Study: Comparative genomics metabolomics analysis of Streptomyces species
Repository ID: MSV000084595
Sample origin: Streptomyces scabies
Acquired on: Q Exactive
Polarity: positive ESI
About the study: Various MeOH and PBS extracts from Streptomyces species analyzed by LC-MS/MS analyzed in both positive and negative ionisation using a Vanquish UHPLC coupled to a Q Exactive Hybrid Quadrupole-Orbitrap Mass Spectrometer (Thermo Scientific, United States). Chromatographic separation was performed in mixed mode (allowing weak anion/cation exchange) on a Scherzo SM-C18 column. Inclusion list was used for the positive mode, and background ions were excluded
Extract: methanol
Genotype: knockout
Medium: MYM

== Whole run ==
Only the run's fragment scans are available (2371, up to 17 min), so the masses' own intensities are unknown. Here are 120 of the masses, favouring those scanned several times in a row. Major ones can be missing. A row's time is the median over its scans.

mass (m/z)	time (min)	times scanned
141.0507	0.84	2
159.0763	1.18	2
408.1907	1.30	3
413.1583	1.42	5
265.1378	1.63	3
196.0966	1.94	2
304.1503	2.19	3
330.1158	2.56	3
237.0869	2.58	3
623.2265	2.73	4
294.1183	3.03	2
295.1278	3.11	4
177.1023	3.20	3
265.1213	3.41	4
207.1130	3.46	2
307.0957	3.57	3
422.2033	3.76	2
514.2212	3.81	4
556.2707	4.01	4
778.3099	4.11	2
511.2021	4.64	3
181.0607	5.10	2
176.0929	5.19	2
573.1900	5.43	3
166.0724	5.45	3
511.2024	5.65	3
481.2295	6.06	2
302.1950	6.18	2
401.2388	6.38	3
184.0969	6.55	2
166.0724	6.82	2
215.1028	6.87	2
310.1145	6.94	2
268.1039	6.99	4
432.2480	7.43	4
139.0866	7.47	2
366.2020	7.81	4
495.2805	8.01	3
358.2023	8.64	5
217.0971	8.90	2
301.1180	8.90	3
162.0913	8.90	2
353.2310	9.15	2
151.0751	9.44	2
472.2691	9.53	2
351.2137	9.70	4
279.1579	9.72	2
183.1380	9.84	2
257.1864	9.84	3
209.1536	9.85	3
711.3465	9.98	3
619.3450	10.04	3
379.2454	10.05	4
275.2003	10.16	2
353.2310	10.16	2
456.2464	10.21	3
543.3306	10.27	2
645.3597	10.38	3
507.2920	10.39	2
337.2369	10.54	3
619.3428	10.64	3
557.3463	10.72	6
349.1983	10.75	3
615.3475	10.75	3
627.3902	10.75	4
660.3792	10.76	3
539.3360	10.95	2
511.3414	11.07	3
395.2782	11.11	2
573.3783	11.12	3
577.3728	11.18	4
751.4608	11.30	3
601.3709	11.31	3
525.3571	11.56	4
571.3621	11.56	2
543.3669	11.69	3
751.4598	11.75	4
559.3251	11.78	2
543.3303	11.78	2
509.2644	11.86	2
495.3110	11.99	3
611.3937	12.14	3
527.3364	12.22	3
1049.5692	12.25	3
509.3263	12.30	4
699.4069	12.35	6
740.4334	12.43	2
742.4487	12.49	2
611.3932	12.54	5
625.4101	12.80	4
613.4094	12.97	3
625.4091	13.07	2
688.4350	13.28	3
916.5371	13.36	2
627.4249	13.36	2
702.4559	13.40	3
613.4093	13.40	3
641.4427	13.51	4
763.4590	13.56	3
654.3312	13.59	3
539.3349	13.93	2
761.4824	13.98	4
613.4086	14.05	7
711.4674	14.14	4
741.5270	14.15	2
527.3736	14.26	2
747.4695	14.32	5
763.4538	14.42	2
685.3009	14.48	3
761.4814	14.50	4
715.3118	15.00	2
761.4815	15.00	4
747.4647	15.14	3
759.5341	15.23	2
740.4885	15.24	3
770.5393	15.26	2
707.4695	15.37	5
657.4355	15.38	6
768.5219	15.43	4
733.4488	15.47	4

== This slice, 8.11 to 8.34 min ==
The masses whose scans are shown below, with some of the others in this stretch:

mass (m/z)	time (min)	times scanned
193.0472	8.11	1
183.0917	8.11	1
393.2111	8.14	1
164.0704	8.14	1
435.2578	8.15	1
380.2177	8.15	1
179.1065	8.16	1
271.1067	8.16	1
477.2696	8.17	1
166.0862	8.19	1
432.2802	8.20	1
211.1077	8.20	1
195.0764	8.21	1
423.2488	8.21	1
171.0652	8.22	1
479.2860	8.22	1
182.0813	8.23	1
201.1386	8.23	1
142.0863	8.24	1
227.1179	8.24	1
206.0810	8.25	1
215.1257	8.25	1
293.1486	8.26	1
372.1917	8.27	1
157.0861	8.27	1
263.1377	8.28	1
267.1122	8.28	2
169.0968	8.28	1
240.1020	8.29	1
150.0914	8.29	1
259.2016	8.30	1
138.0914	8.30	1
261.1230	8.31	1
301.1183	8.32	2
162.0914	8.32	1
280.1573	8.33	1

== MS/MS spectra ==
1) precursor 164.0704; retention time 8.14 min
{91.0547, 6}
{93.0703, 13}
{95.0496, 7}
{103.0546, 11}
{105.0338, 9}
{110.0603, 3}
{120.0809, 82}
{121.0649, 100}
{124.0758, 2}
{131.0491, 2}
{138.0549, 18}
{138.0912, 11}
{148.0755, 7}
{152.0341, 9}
Ion formula C9H10NO2+; adduct and structure open.
Peak assignments:
- m/z 91.0547 C7H7+ (loss of C2H3NO2)
- m/z 93.0703 C7H9+ (loss of C2HNO2)
- m/z 95.0496 C6H7O+ (loss of C3H3NO)
- m/z 103.0546 C8H7+ (loss of CH3NO2)
- m/z 105.0338 C7H5O+ (loss of C2H5NO)
- m/z 120.0809 C8H10N+ (loss of CO2)
- m/z 121.0649 C8H9O+ (loss of HNCO)
- m/z 138.0549 C7H8NO2+ (loss of C2H2)

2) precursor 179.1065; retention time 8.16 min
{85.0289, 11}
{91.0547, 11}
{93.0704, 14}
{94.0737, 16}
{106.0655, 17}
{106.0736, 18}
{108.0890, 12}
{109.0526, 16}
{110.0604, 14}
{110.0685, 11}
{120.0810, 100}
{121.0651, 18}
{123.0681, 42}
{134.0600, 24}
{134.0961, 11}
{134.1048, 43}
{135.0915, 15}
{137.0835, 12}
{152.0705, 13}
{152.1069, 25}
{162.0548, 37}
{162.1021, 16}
Fragments with one fitting formula: 135.0915 C8H11N2+, 134.0961 C9H12N+, 121.0651 C8H9O+, 120.0810 C8H10N+, 110.0604 C6H8NO+, 106.0655 C7H8N+, 93.0704 C7H9+, 91.0547 C7H7+, 85.0289 C4H5O2+. Often a marker: 120.0810 (phenylalanine immonium); isomers are possible. Formula: undetermined. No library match.

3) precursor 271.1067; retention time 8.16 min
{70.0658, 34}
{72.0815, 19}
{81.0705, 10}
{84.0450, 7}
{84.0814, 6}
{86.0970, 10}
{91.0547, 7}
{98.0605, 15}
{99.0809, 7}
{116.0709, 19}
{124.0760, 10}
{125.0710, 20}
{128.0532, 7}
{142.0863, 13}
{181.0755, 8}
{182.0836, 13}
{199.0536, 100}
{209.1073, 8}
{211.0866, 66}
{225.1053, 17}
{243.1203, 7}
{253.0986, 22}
Precursor loses C2H4O2 to 211.0866. Fragments with one fitting formula: 142.0863 C7H12NO2+, 125.0710 C6H9N2O+, 124.0760 C7H10NO+, 116.0709 C5H10NO2+, 99.0809 C6H11O+, 98.0605 C5H8NO+, 91.0547 C7H7+, 86.0970 C5H12N+, 84.0814 C5H10N+, 84.0450 C4H6NO+, 81.0705 C6H9+, 72.0815 C4H10N+, 70.0658 C4H8N+. Often a marker: 70.0658 (proline immonium); isomers are possible. Formula: undetermined. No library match.

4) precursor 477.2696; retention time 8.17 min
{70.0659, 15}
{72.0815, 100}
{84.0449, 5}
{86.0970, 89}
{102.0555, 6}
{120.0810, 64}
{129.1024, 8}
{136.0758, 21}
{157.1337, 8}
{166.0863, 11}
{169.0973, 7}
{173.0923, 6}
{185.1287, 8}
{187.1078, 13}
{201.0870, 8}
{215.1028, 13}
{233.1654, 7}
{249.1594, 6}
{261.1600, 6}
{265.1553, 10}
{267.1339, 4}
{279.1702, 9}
Fragments with one fitting formula: 173.0923 C7H13N2O3+, 169.0973 C8H13N2O2+, 157.1337 C8H17N2O+, 136.0758 C8H10NO+, 129.1024 C6H13N2O+, 120.0810 C8H10N+, 102.0555 C4H8NO2+, 86.0970 C5H12N+, 72.0815 C4H10N+. Often a marker: 136.0758 (tyrosine immonium), 120.0810 (phenylalanine immonium), 86.0970 (leucine or isoleucine immonium); isomers are possible. Formula: undetermined. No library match.

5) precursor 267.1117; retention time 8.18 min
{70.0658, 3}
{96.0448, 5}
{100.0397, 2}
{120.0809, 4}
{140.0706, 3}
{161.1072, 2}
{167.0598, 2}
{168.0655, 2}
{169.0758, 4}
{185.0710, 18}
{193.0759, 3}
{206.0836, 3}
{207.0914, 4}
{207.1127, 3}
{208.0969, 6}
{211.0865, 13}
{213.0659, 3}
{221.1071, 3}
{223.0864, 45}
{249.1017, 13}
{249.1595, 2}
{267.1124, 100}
C16H15N2O2+; most likely C16H14N2O2 as [M+H]+. No structure assigned.
Candidates for C16H14N2O2 [M+H]+, with the chance of each:
- O=CCCCC(=O)c1nccc2c1[nH]c1ccccc12 (in silico) (0.11)
- CC(=O)CCC(=O)c1nccc2c1[nH]c1ccccc12 (in silico) (0.05)
- none of these (0.84)
Peak assignments:
- m/z 70.0658 C4H8N+
- m/z 96.0448 C5H6NO+
- m/z 100.0397 C4H6NO2+
- m/z 120.0809 C8H10N+
- m/z 140.0706 C7H10NO2+
- m/z 167.0598 C11H7N2+
- m/z 169.0758 C11H9N2+ (loss of C5H6O2)
- m/z 185.0710 C11H9N2O+ (loss of C5H6O)
- m/z 193.0759 C13H9N2+ (loss of C3H6O2)
- m/z 207.0914 C14H11N2+ (loss of C2H4O2)
- m/z 211.0865 C13H11N2O+ (loss of C3H4O)
- m/z 213.0659 C12H9N2O2+ (loss of C4H6)
- m/z 221.1071 C15H13N2+ (loss of CH2O2)
- m/z 223.0864 C14H11N2O+ (loss of C2H4O)
- m/z 249.1017 C16H13N2O+ (loss of H2O)
- m/z 267.1124 C16H15N2O2+ (precursor)

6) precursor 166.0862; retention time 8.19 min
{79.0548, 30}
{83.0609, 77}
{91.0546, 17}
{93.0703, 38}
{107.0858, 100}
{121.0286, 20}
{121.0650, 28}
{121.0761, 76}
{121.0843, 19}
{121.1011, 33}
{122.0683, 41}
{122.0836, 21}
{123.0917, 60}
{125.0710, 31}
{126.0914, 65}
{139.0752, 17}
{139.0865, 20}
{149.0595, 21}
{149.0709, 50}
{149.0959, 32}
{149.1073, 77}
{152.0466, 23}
C9H12NO2+; most likely C9H11NO2 as [M+H]+. No structure assigned. Some main peaks are unassigned, so the spectrum may be mixed.

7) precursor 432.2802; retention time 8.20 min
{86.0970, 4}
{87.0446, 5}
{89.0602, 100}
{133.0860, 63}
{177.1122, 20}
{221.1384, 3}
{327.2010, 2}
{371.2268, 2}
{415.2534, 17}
Likely Nonaethylene glycol, OCCOCCOCCOCCOCCOCCOCCOCCOCCO (C18H38O10, [M+NH4]+). Likely class: Organooxygen compounds.
Candidates for C18H38O10 [M+NH4]+, with the chance of each:
- Nonaethylene glycol, OCCOCCOCCOCCOCCOCCOCCOCCOCCO (0.88)
- none of these (0.12)
Peak assignments:
- m/z 87.0446 C4H7O2+
- m/z 89.0602 C4H9O2+
- m/z 133.0860 C6H13O3+
- m/z 177.1122 C8H17O4+
- m/z 415.2534 C18H39O10+ (loss of NH3)

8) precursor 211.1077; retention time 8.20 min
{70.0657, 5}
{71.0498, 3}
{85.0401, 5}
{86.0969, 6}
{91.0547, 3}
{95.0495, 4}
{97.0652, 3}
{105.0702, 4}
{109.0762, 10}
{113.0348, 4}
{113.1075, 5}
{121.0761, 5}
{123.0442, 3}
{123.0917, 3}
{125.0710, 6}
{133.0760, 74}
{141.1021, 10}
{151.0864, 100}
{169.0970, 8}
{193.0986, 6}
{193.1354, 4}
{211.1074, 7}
C10H15N2O3+; most likely C10H14N2O3 as [M+H]+. No structure assigned.
Peak assignments:
- m/z 70.0657 C4H8N+
- m/z 85.0401 C3H5N2O+
- m/z 86.0969 C5H12N+
- m/z 95.0495 C6H7O+
- m/z 109.0762 C6H9N2+
- m/z 113.1075 C6H13N2+ (loss of C4H2O3)
- m/z 121.0761 C7H9N2+ (loss of C3H6O3)
- m/z 125.0710 C6H9N2O+ (loss of C4H6O2)
- m/z 133.0760 C8H9N2+ (loss of C2H6O3)
- m/z 141.1021 C7H13N2O+ (loss of C3H2O2)
- m/z 151.0864 C8H11N2O+ (loss of C2H4O2)
- m/z 169.0970 C8H13N2O2+ (loss of C2H2O)
- m/z 211.1074 C10H15N2O3+ (precursor)

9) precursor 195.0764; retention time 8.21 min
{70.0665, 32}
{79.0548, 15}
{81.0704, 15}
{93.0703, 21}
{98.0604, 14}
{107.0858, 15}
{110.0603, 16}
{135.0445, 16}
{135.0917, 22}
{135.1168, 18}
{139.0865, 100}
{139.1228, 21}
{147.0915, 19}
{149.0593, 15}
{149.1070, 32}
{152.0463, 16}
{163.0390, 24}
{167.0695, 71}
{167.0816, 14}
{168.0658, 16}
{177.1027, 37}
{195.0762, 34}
Ion formula probably C9H11N2O3+.
Peak assignments:
- m/z 79.0548 C6H7+
- m/z 81.0704 C6H9+
- m/z 93.0703 C7H9+
- m/z 98.0604 C5H8NO+ (loss of C4H3NO2)
- m/z 107.0858 C8H11+ (loss of CN2O3)
- m/z 110.0603 C6H8NO+ (loss of C3H3NO2)
- m/z 135.0445 C8H7O2+ (loss of CH4N2O)
- m/z 139.0865 C7H11N2O+ (loss of C2O2)
- m/z 152.0463 C8H8O3+•
- m/z 167.0816 C8H11N2O2+ (loss of CO)
- m/z 168.0658 C8H10NO3+ (loss of HCN)
- m/z 195.0762 C9H11N2O3+ (precursor)

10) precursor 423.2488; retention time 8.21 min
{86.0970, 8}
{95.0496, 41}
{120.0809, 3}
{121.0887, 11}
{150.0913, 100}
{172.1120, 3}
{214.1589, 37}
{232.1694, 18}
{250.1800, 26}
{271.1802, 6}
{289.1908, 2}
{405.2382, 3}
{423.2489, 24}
Ion formula probably C22H35N2O6+.
Peak assignments:
- m/z 86.0970 C5H12N+
- m/z 95.0496 C6H7O+
- m/z 121.0887 C8H11N+•
- m/z 150.0913 C9H12NO+
- m/z 214.1589 C15H20N+
- m/z 232.1694 C15H22NO+
- m/z 250.1800 C15H24NO2+
- m/z 271.1802 C17H23N2O+
- m/z 423.2489 C22H35N2O6+ (precursor)

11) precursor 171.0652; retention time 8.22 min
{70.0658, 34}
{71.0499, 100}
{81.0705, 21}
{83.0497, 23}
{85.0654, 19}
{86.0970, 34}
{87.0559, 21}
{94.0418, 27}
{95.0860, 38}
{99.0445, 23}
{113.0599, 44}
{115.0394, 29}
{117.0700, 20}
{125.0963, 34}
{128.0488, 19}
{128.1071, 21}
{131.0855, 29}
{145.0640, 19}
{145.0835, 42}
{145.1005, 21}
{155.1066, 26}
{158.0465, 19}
Precursor loses C3H2O3 to 85.0654. Fragments with one fitting formula: 117.0700 C9H9+, 115.0394 C5H7O3+, 113.0599 C6H9O2+, 99.0445 C5H7O2+, 95.0860 C7H11+, 85.0654 C5H9O+, 83.0497 C5H7O+, 81.0705 C6H9+, 71.0499 C4H7O+. Formula: undetermined. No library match.

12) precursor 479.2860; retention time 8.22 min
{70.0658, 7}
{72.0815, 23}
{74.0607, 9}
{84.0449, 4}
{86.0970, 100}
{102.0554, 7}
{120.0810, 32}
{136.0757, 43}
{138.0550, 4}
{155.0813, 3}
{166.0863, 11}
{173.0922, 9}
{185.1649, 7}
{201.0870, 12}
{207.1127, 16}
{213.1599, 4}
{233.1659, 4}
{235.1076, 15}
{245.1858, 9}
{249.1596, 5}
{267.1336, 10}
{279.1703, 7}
Fragments with one fitting formula: 173.0922 C7H13N2O3+, 136.0757 C8H10NO+, 120.0810 C8H10N+, 102.0554 C4H8NO2+, 86.0970 C5H12N+, 74.0607 C3H8NO+, 72.0815 C4H10N+, 70.0658 C4H8N+. Often a marker: 136.0757 (tyrosine immonium), 120.0810 (phenylalanine immonium), 86.0970 (leucine or isoleucine immonium); isomers are possible. Ranked ion formulas (unconfirmed): C24H39N4O6+ 0.22. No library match.

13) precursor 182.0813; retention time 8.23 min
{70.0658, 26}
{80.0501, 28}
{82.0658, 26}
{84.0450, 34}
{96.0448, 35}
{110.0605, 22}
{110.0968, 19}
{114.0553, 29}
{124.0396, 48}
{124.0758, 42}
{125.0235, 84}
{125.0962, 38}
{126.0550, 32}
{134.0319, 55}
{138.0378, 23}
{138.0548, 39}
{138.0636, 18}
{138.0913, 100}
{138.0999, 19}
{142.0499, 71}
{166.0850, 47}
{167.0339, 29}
Ion formula C9H12NO3+; adduct and structure open.
Peak assignments:
- m/z 70.0658 C4H8N+
- m/z 80.0501 C5H6N+
- m/z 82.0658 C5H8N+
- m/z 84.0450 C4H6NO+ (loss of C5H6O2)
- m/z 96.0448 C5H6NO+ (loss of C4H6O2)
- m/z 110.0605 C6H8NO+ (loss of C3H4O2)
- m/z 110.0968 C7H12N+ (loss of C2O3)
- m/z 114.0553 C5H8NO2+ (loss of C4H4O)
- m/z 124.0396 C6H6NO2+ (loss of C3H6O)
- m/z 124.0758 C7H10NO+ (loss of C2H2O2)
- m/z 125.0235 C6H5O3+ (loss of C3H7N)
- m/z 126.0550 C6H8NO2+ (loss of C3H4O)
- m/z 138.0548 C7H8NO2+ (loss of C2H4O)
- m/z 138.0913 C8H12NO+ (loss of CO2)
- m/z 142.0499 C6H8NO3+ (loss of C3H4)

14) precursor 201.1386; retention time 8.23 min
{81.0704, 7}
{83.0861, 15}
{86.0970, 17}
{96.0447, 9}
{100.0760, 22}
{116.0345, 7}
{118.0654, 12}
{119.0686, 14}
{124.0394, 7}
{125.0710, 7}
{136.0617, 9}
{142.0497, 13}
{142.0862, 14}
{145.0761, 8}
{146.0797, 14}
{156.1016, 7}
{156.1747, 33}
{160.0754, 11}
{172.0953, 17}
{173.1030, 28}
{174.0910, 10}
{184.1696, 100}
Fragments with one fitting formula: 145.0761 C9H9N2+, 118.0654 C8H8N+, 86.0970 C5H12N+, 83.0861 C6H11+, 81.0704 C6H9+. Often a marker: 86.0970 (leucine or isoleucine immonium); isomers are possible. Formula: undetermined. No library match.

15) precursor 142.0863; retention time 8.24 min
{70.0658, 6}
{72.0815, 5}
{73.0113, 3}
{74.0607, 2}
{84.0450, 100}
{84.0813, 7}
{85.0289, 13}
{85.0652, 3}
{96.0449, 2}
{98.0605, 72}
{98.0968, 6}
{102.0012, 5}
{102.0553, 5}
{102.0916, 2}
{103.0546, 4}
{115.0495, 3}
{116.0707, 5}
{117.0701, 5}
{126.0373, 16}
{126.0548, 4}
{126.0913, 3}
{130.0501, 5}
Ion formula C7H12NO2+; adduct and structure open.
Peak assignments:
- m/z 70.0658 C4H8N+ (loss of C3H4O2)
- m/z 72.0815 C4H10N+ (loss of C3H2O2)
- m/z 84.0450 C4H6NO+ (loss of C3H6O)
- m/z 84.0813 C5H10N+ (loss of C2H2O2)
- m/z 85.0289 C4H5O2+ (loss of C3H7N)
- m/z 98.0605 C5H8NO+ (loss of C2H4O)
- m/z 98.0968 C6H12N+ (loss of CO2)
- m/z 102.0553 C4H8NO2+ (loss of C3H4)
- m/z 116.0707 C5H10NO2+ (loss of C2H2)
- m/z 126.0548 C6H8NO2+ (loss of CH4)

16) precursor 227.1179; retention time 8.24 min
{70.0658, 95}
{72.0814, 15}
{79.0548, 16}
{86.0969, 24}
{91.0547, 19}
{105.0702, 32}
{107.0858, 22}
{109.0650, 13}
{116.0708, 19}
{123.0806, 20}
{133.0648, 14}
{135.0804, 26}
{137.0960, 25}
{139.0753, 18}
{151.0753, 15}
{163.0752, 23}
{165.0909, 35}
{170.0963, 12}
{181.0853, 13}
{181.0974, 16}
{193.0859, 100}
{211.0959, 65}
Ion formula probably C14H15N2O+. This scan alone may not settle the call.

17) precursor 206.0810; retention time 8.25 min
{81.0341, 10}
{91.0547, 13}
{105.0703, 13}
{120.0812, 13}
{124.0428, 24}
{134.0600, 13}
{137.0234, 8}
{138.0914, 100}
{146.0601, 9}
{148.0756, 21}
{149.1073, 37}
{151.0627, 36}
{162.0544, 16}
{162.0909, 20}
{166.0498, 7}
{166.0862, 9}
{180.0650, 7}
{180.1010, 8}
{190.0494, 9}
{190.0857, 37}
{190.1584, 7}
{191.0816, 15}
C11H12NO3+; most likely C11H11NO3 as [M+H]+. No structure assigned.
Peak assignments:
- m/z 81.0341 C5H5O+
- m/z 91.0547 C7H7+
- m/z 105.0703 C8H9+
- m/z 120.0812 C8H10N+ (loss of C3H2O3)
- m/z 134.0600 C8H8NO+ (loss of C3H4O2)
- m/z 137.0234 C7H5O3+ (loss of C4H7N)
- m/z 146.0601 C9H8NO+ (loss of C2H4O2)
- m/z 148.0756 C9H10NO+ (loss of C2H2O2)
- m/z 151.0627 C8H9NO2+•
- m/z 162.0544 C9H8NO2+ (loss of C2H4O)
- m/z 162.0909 C10H12NO+ (loss of CO2)
- m/z 166.0498 C8H8NO3+ (loss of C3H4)
- m/z 180.0650 C9H10NO3+ (loss of C2H2)
- m/z 190.0494 C10H8NO3+ (loss of CH4)

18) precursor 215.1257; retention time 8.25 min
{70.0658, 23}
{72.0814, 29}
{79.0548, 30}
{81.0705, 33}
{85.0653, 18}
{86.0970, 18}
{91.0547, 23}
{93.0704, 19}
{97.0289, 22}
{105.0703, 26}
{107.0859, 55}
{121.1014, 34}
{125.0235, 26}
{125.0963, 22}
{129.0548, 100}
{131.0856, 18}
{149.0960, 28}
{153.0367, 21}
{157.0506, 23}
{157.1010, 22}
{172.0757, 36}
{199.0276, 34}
Fragments with one fitting formula: 86.0970 C5H12N+, 72.0814 C4H10N+, 70.0658 C4H8N+. Often a marker: 86.0970 (leucine or isoleucine immonium), 70.0658 (proline immonium); isomers are possible. Formula: undetermined. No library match.

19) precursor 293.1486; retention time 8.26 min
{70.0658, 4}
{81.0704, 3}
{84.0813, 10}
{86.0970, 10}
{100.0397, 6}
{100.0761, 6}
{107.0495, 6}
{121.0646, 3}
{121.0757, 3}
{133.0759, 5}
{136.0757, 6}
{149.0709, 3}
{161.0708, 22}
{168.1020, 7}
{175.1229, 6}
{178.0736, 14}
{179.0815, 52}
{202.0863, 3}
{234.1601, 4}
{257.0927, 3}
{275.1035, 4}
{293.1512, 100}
Ion formula probably C15H21N2O4+. This scan alone may not settle the call.
Peak assignments:
- m/z 70.0658 C4H8N+
- m/z 81.0704 C6H9+
- m/z 84.0813 C5H10N+
- m/z 86.0970 C5H12N+
- m/z 100.0397 C4H6NO2+
- m/z 100.0761 C5H10NO+
- m/z 107.0495 C7H7O+
- m/z 121.0646 C8H9O+
- m/z 121.0757 C7H9N2+
- m/z 133.0759 C8H9N2+
- m/z 136.0757 C8H10NO+
- m/z 149.0709 C8H9N2O+
- m/z 161.0708 C9H9N2O+
- m/z 168.1020 C9H14NO2+
- m/z 175.1229 C11H15N2+
- m/z 178.0736 C9H10N2O2+•
- m/z 179.0815 C9H11N2O2+
- m/z 202.0863 C12H12NO2+ (loss of C3H9NO2)
- m/z 293.1512 C15H21N2O4+ (precursor)

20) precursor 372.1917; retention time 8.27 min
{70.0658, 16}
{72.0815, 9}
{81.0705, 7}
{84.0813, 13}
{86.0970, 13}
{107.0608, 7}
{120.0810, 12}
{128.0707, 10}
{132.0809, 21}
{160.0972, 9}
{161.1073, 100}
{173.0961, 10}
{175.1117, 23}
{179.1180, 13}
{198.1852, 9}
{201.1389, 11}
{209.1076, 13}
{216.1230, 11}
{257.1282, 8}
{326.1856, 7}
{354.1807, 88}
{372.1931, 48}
C20H26N3O4+; most likely C20H25N3O4 as [M+H]+. No structure assigned. Likely class: Carboxylic acids and derivatives.
Peak assignments:
- m/z 70.0658 C4H8N+
- m/z 72.0815 C4H10N+
- m/z 81.0705 C6H9+
- m/z 84.0813 C5H10N+
- m/z 86.0970 C5H12N+
- m/z 107.0608 C6H7N2+
- m/z 120.0810 C8H10N+
- m/z 128.0707 C6H10NO2+
- m/z 132.0809 C9H10N+
- m/z 160.0972 C7H14NO3+
- m/z 161.1073 C10H13N2+
- m/z 173.0961 C12H13O+
- m/z 175.1117 C12H15O+
- m/z 179.1180 C10H15N2O+
- m/z 201.1389 C13H17N2+
- m/z 209.1076 C14H13N2+
- m/z 216.1230 C10H18NO4+
- m/z 257.1282 C15H17N2O2+
- m/z 326.1856 C19H24N3O2+ (loss of CH2O2)
- m/z 354.1807 C20H24N3O3+ (loss of H2O)
- m/z 372.1931 C20H26N3O4+ (precursor)

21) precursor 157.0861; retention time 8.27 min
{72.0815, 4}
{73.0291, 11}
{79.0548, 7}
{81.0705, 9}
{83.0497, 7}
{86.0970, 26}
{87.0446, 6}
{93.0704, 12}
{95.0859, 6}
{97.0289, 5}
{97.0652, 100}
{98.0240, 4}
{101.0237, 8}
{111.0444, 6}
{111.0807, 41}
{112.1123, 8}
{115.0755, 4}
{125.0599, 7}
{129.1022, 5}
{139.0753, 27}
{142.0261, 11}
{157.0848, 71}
Precursor ion composition C8H13O3+; no structure assigned.
Peak assignments:
- m/z 73.0291 C3H5O2+ (loss of C5H8O)
- m/z 79.0548 C6H7+ (loss of C2H6O3)
- m/z 81.0705 C6H9+ (loss of C2H4O3)
- m/z 83.0497 C5H7O+ (loss of C3H6O2)
- m/z 87.0446 C4H7O2+ (loss of C4H6O)
- m/z 93.0704 C7H9+ (loss of CH2O2 + H2O)
- m/z 95.0859 C7H11+ (loss of CH2O3)
- m/z 97.0289 C5H5O2+ (loss of C3H8O)
- m/z 97.0652 C6H9O+ (loss of C2H4O2)
- m/z 101.0237 C4H5O3+ (loss of C4H8)
- m/z 111.0444 C6H7O2+ (loss of C2H6O)
- m/z 111.0807 C7H11O+ (loss of CH2O2)
- m/z 115.0755 C6H11O2+ (loss of C2H2O)
- m/z 125.0599 C7H9O2+ (loss of CH4O)
- m/z 139.0753 C8H11O2+ (loss of H2O)
- m/z 157.0848 C8H13O3+ (precursor)

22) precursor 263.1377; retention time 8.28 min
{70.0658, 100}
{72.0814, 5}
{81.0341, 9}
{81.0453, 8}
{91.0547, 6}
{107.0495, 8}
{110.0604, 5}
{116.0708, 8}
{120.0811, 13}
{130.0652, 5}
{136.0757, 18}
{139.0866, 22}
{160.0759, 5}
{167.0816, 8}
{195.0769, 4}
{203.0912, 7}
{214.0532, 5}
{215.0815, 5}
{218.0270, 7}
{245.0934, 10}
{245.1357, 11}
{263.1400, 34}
Fragments with one fitting formula: 167.0816 C8H11N2O2+, 139.0866 C7H11N2O+, 136.0757 C8H10NO+, 120.0811 C8H10N+, 116.0708 C5H10NO2+, 107.0495 C7H7O+, 91.0547 C7H7+, 81.0453 C4H5N2+, 81.0341 C5H5O+, 72.0814 C4H10N+, 70.0658 C4H8N+. Often a marker: 136.0757 (tyrosine immonium), 70.0658 (proline immonium); isomers are possible. Formula: undetermined. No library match.

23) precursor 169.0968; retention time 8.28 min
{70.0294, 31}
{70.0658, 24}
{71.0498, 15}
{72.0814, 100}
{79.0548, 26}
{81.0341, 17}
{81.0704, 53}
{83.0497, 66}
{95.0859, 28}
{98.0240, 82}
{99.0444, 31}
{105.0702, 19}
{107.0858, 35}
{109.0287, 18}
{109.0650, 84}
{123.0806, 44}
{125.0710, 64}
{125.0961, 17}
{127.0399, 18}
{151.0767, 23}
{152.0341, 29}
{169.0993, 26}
Ion formula C8H13N2O2+; adduct and structure open.
Peak assignments:
- m/z 70.0294 C3H4NO+ (loss of C5H9NO)
- m/z 70.0658 C4H8N+ (loss of C4H5NO2)
- m/z 71.0498 C4H7O+ (loss of C4H6N2O)
- m/z 72.0814 C4H10N+ (loss of C4H3NO2)
- m/z 79.0548 C6H7+ (loss of C2H6N2O2)
- m/z 81.0341 C5H5O+ (loss of C3H8N2O)
- m/z 81.0704 C6H9+ (loss of C2H4N2O2)
- m/z 83.0497 C5H7O+ (loss of C3H6N2O)
- m/z 95.0859 C7H11+ (loss of CH2N2O2)
- m/z 98.0240 C4H4NO2+ (loss of C4H9N)
- m/z 99.0444 C5H7O2+ (loss of C3H6N2)
- m/z 109.0287 C6H5O2+ (loss of C2H8N2)
- m/z 109.0650 C7H9O+ (loss of CH4N2O)
- m/z 125.0710 C6H9N2O+ (loss of C2H4O)
- m/z 169.0993 C8H13N2O2+ (precursor)

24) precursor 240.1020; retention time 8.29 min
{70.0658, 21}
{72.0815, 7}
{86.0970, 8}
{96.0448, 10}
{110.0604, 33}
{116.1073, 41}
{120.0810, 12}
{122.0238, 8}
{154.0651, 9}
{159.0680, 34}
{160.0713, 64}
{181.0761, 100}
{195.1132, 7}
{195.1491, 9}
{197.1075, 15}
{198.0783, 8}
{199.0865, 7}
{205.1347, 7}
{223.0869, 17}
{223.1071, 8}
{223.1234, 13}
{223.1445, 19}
Fragments with one fitting formula: 120.0810 C8H10N+, 116.1073 C6H14NO+, 96.0448 C5H6NO+, 86.0970 C5H12N+, 72.0815 C4H10N+, 70.0658 C4H8N+. Often a marker: 70.0658 (proline immonium); isomers are possible. Formula: undetermined. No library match.

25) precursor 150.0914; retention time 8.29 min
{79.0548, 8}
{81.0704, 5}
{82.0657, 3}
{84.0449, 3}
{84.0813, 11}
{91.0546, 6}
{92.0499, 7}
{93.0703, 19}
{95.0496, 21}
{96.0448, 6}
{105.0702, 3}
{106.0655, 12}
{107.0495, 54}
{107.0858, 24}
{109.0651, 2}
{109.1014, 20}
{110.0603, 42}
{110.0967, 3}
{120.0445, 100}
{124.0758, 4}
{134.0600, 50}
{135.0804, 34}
Ion formula C9H12NO+; adduct and structure open.
Candidates for C9H13NO2 [M+H-H2O]+, with the chance of each:
- Deoxyepinephrine, CNCCc1ccc(O)c(O)c1 (0.12)
- none of these (0.88)
Peak assignments:
- m/z 79.0548 C6H7+ (loss of C3H5NO)
- m/z 81.0704 C6H9+ (loss of C3H3NO)
- m/z 84.0813 C5H10N+ (loss of C4H2O)
- m/z 91.0546 C7H7+ (loss of C2H5NO)
- m/z 92.0499 C6H6N+ (loss of C3H6O)
- m/z 93.0703 C7H9+ (loss of C2H3NO)
- m/z 95.0496 C6H7O+ (loss of C3H5N)
- m/z 96.0448 C5H6NO+ (loss of C4H6)
- m/z 106.0655 C7H8N+ (loss of C2H4O)
- m/z 107.0495 C7H7O+ (loss of C2H5N)
- m/z 107.0858 C8H11+ (loss of HNCO)
- m/z 110.0603 C6H8NO+ (loss of C3H4)
- m/z 120.0445 C7H6NO+ (loss of C2H6)
- m/z 124.0758 C7H10NO+ (loss of C2H2)
- m/z 134.0600 C8H8NO+ (loss of CH4)

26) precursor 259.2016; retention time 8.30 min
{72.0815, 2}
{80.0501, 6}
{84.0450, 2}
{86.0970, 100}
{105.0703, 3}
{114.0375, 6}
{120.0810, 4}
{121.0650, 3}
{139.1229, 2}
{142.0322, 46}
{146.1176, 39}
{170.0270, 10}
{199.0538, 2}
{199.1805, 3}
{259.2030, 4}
C13H27N2O3+; most likely C13H26N2O3 as [M+H]+. No structure assigned.
Peak assignments:
- m/z 80.0501 C5H6N+
- m/z 86.0970 C5H12N+
- m/z 146.1176 C7H16NO2+
- m/z 259.2030 C13H27N2O3+ (precursor)

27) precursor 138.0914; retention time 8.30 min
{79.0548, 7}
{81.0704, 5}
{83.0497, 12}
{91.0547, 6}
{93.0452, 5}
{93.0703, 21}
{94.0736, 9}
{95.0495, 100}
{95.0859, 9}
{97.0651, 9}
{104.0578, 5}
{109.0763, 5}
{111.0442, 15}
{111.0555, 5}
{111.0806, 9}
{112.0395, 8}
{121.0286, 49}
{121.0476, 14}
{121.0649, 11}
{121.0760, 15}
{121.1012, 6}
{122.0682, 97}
Ion formula C8H12NO+; adduct and structure open. Some main peaks are unassigned, so the spectrum may be mixed.

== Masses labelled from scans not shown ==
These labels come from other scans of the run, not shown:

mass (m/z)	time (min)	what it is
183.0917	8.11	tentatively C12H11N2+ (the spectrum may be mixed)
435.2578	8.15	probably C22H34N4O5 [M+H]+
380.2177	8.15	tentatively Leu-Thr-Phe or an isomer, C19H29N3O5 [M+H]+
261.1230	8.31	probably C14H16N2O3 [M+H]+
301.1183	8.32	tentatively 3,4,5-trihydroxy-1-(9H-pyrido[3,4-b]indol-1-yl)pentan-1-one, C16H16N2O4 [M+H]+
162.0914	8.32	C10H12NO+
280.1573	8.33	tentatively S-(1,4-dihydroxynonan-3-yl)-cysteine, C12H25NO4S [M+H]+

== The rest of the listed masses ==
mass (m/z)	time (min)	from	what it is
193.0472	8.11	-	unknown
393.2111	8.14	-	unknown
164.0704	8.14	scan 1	C9H10NO2+
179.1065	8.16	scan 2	unknown
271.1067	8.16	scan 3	unknown
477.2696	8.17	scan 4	unknown
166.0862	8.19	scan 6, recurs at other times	probably C9H11NO2 [M+H]+ (the spectrum may be mixed) (perhaps background, or a peak's tail)
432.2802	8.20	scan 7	likely Nonaethylene glycol, C18H38O10 [M+NH4]+, usually a lab contaminant
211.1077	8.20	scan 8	probably C10H14N2O3 [M+H]+
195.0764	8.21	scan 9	tentatively C9H11N2O3+
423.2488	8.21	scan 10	tentatively C22H35N2O6+
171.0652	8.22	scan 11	unknown
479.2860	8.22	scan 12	unknown
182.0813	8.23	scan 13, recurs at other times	C9H12NO3+ (perhaps background, or a peak's tail)
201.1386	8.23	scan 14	unknown
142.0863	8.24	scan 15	C7H12NO2+
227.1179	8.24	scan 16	tentatively C14H15N2O+
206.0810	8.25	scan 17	probably C11H11NO3 [M+H]+
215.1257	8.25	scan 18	unknown
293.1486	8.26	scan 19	tentatively C15H21N2O4+
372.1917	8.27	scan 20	probably C20H25N3O4 [M+H]+
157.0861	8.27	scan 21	C8H13O3+
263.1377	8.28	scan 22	unknown
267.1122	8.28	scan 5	probably C16H14N2O2 [M+H]+
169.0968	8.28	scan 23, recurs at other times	C8H13N2O2+ (perhaps background, or a peak's tail)
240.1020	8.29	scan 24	unknown
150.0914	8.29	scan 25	C9H12NO+
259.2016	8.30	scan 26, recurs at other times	probably C13H26N2O3 [M+H]+ (perhaps background, or a peak's tail)
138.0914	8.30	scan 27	probably C8H12NO+ (the spectrum may be mixed)